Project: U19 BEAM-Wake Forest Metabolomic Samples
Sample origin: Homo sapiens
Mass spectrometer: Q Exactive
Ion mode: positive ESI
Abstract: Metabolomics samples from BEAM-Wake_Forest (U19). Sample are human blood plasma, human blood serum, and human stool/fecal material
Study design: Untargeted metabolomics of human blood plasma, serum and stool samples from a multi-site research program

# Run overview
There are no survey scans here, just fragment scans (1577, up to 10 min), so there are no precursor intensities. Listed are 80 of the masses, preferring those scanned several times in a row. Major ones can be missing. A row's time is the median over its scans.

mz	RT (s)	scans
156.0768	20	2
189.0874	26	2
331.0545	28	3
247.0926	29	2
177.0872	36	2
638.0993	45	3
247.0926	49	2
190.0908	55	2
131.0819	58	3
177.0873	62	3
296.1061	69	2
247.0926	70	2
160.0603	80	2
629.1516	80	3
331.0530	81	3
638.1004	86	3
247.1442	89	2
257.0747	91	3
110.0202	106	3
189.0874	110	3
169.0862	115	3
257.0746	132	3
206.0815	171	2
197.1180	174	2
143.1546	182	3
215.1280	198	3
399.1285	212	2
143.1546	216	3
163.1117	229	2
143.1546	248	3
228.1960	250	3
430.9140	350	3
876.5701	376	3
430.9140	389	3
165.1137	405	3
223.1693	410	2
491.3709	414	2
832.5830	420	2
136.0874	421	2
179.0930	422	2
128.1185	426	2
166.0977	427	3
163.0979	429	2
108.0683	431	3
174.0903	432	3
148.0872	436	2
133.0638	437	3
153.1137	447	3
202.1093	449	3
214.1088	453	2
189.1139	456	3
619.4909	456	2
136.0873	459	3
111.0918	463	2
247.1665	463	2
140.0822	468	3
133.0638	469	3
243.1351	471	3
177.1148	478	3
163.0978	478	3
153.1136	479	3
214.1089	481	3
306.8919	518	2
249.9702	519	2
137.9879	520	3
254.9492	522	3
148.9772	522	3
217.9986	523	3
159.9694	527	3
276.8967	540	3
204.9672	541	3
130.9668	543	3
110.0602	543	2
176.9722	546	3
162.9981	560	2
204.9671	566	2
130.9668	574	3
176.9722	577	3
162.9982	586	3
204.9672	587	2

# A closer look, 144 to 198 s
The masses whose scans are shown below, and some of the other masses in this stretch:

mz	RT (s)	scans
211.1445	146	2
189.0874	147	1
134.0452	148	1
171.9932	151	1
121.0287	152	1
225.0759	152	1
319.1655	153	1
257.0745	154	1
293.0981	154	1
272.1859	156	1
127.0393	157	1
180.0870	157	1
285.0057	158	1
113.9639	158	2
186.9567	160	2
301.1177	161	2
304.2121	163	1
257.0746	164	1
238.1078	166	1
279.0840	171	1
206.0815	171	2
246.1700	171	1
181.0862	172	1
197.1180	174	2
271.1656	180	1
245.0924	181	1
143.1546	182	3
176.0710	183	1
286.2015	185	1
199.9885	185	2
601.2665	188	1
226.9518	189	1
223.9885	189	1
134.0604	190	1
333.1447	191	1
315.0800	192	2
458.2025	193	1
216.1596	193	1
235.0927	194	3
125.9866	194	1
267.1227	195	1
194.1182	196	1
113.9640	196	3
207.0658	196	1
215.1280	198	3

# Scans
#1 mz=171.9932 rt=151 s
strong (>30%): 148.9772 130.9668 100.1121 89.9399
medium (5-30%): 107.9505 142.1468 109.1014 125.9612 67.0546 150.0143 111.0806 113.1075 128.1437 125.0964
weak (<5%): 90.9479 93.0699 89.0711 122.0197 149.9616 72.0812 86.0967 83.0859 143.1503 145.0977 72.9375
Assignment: Reads as inorganic or metal-containing ion.

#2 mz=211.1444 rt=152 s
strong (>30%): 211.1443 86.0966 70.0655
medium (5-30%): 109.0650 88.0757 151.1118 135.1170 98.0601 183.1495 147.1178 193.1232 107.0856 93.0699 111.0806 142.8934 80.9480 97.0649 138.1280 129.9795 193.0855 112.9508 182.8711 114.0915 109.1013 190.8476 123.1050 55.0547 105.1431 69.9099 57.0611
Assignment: [M+H]+ of C11H18N2O2; probably Cyclo(proline-leucine), CC(C)CC1NC(=O)C2CCCN2C1=O or a near isomer. Class: Carboxylic acids and derivatives.
Peak formulas, by exact mass: 55.0547 = C4H7+; 70.0655 = C4H8N+; 86.0966 = C5H12N+; 88.0757 = C4H10NO+; 93.0699 = C7H9+; 97.0649 = C6H9O+; 98.0601 = C5H8NO+; 107.0856 = C8H11+; 109.0650 = C7H9O+; 109.1013 = C8H13+; 111.0806 = C7H11O+; 114.0915 = C6H12NO+ loss of C5H7NO; 135.1170 = C10H15+ loss of CH4N2O2; 138.1280 = C9H16N+ loss of C2H3NO2; 151.1118 = C10H15O+ loss of CH4N2O; 183.1495 = C10H19N2O+ loss of CO; 211.1443 = C11H19N2O2+ (precursor)
Ranked candidates for C11H18N2O2 [M+H]+: Cyclo(proline-leucine), CC(C)CC1NC(=O)C2CCCN2C1=O (48%); none of these (52%)

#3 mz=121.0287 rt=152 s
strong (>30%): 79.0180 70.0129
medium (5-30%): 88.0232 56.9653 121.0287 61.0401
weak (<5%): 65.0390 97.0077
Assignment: [M+H-H2O]+ of C7H6O3; best candidate, uncertain: Salicylic acid, O=C(O)c1ccccc1O.

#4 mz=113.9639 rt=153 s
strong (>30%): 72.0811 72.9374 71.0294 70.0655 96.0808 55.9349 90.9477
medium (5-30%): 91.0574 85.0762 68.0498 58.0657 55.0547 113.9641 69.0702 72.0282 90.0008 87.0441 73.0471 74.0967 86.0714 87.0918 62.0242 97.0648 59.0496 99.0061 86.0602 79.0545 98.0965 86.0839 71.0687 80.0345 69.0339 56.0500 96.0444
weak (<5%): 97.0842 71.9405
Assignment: Probably not a sample metabolite as such: iron adduct ion, FeC2H4NO+. A better scan would help confirm this.

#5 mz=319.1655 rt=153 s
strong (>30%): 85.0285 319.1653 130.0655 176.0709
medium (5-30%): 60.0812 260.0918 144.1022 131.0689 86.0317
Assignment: [M+H]+ of C17H22N2O4; best candidate, uncertain: C[N+](C)(C)CC(CC(=O)[O-])OC(=O)Cc1c[nH]c2ccccc12. Class: Indoles and derivatives.
Peak formulas, by exact mass: 60.0812 = C3H10N+; 85.0285 = C4H5O2+; 130.0655 = C9H8N+; 144.1022 = C7H14NO2+; 176.0709 = C10H10NO2+; 260.0918 = C14H14NO4+ loss of C3H9N; 319.1653 = C17H23N2O4+ (precursor)
Ranked candidates for C17H22N2O4 [M+H]+: C[N+](C)(C)CC(CC(=O)[O-])OC(=O)Cc1c[nH]c2ccccc12 (62%); none of these (38%)

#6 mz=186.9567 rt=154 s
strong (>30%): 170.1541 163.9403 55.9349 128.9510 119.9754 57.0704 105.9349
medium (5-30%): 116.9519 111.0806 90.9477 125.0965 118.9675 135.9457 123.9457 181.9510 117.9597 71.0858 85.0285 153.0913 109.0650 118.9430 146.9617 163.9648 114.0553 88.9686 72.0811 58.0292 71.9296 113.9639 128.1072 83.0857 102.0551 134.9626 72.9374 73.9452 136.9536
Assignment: Reads as inorganic or metal-containing ion. A better scan would help confirm this.

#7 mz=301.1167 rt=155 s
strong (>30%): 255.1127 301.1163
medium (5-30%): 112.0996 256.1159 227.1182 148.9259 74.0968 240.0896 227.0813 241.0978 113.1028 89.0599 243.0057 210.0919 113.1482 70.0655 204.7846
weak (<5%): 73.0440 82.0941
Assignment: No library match. No formula scored well. Small ions: 89.0599 C4H9O2+, 74.0968 C4H12N+, 70.0655 C4H8N+.

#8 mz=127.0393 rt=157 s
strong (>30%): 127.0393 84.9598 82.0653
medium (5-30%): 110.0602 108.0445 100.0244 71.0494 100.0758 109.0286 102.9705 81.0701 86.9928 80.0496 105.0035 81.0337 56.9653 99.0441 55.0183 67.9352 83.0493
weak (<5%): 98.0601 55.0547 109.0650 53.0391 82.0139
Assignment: The ion is C6H7O3+. This ion alone may not settle the call. Much of the strong signal is not assigned to this ion.

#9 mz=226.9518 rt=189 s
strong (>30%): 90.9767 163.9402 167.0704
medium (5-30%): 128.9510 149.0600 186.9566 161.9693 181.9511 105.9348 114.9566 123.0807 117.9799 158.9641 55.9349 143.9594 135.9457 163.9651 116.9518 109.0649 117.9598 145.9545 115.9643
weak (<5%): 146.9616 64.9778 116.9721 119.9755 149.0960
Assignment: Reads as salt cluster ion.

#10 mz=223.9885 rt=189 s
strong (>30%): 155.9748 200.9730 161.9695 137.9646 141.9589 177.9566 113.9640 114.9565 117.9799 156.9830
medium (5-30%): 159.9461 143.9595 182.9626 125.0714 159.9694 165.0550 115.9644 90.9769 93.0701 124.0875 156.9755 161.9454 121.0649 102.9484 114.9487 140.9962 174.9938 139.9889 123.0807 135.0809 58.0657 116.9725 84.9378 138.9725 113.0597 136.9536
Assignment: Reads as inorganic or metal-containing ion.

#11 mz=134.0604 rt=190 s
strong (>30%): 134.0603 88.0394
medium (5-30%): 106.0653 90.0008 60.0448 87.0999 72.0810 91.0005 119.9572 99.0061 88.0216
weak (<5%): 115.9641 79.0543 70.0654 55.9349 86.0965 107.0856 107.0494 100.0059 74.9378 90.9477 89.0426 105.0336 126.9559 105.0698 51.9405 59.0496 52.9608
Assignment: Likely formula C8H7NO ([M+H]+, ion C8H8NO+).

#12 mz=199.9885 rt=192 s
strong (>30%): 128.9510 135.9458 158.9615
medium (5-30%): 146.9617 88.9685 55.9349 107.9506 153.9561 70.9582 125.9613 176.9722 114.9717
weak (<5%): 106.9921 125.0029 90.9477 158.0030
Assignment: Reads as inorganic or metal-containing ion.

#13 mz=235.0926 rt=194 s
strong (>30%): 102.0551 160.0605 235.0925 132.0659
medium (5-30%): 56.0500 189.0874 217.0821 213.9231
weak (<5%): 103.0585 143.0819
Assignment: [M+H]+ of C8H14N2O6, probably Ethylenediaminetriacetic acid, O=C(O)CNCCN(CC(=O)O)CC(=O)O. Class: Carboxylic acids and derivatives.
Peak formulas, by exact mass: 56.0500 = C3H6N+; 102.0551 = C4H8NO2+ from *CCNCC(=O)O; 132.0659 = C5H10NO3+; 143.0819 = C6H11N2O2+ loss of C2H4O4; 160.0605 = C6H10NO4+ from *CCN(CC(=O)O)CC(=O)O; 189.0874 = C7H13N2O4+ loss of CH2O2; 217.0821 = C8H13N2O5+ loss of H2O; 235.0925 = C8H15N2O6+ (precursor)
Ranked candidates for C8H14N2O6 [M+H]+: Ethylenediaminetriacetic acid, O=C(O)CNCCN(CC(=O)O)CC(=O)O (71%); none of these (29%)

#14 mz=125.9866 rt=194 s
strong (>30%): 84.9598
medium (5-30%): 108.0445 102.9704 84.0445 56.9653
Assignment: Probably not a sample metabolite as such: calcium adduct ion, CaC3H4NO2+.

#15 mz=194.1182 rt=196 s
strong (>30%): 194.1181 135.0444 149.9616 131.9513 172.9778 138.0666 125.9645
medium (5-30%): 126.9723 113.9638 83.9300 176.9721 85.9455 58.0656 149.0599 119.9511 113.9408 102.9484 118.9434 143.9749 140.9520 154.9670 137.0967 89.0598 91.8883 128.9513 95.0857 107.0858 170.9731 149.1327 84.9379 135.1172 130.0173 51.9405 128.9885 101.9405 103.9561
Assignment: Ion formula probably C11H16NO2+. This spectrum alone may not be enough to confirm it. Much of the strong signal is not assigned to this ion.

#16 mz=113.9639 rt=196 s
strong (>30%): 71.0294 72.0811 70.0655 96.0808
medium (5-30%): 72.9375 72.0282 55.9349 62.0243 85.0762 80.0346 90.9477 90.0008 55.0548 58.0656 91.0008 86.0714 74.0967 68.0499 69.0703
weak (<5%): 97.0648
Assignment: Probably not a sample metabolite as such: iron adduct ion, FeC2H4NO+. A better scan would help confirm this.

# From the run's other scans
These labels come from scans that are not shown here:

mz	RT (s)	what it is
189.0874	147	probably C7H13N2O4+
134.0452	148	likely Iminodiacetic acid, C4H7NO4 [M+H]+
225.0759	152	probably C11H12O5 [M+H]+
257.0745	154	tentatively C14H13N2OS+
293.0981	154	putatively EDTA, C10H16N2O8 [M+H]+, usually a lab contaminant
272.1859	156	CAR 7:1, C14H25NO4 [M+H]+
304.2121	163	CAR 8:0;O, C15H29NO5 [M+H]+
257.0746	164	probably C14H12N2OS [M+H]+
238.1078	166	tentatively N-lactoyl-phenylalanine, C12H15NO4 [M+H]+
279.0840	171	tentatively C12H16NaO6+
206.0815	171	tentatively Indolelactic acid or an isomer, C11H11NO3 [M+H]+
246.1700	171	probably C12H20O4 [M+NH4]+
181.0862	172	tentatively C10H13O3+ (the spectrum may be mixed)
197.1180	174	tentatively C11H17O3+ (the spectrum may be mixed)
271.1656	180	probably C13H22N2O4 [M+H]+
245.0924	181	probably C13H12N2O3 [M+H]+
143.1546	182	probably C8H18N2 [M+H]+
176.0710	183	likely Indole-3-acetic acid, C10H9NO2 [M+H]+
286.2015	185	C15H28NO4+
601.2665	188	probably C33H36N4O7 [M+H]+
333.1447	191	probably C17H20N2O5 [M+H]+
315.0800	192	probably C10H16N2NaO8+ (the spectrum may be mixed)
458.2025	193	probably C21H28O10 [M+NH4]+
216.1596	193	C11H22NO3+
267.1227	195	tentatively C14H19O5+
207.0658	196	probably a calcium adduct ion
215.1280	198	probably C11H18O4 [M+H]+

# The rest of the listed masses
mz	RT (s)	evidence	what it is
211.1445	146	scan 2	likely Cyclo(proline-leucine) or an isomer, C11H18N2O2 [M+H]+
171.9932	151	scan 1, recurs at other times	probably an inorganic or metal-containing ion (perhaps background, or a peak's tail)
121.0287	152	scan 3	tentatively Salicylic acid, C7H6O3 [M+H-H2O]+
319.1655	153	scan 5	tentatively C[N+](C)(C)CC(CC(=O)[O-])OC(=O)Cc1c[nH]c2ccccc12, C17H22N2O4 [M+H]+
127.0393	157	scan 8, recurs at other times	probably C6H7O3+ (the spectrum may be mixed) (perhaps background, or a peak's tail)
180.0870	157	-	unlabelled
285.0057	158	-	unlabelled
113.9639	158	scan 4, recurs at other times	probably an iron adduct ion (perhaps background, or a peak's tail)
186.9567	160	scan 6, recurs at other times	probably an inorganic or metal-containing ion (perhaps background, or a peak's tail)
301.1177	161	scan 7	unlabelled
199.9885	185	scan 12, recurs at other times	probably an inorganic or metal-containing ion (perhaps background, or a peak's tail)
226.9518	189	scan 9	probably a salt cluster ion
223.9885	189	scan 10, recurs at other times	probably an inorganic or metal-containing ion (perhaps background, or a peak's tail)
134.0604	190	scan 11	probably C8H7NO [M+H]+
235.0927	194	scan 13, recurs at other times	likely Ethylenediaminetriacetic acid, C8H14N2O6 [M+H]+ (perhaps background, or a peak's tail)
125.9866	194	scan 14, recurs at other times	probably a calcium adduct ion (perhaps background, or a peak's tail)
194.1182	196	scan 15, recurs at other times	tentatively C11H16NO2+ (the spectrum may be mixed) (perhaps background, or a peak's tail)
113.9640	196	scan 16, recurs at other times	probably an iron adduct ion (perhaps background, or a peak's tail)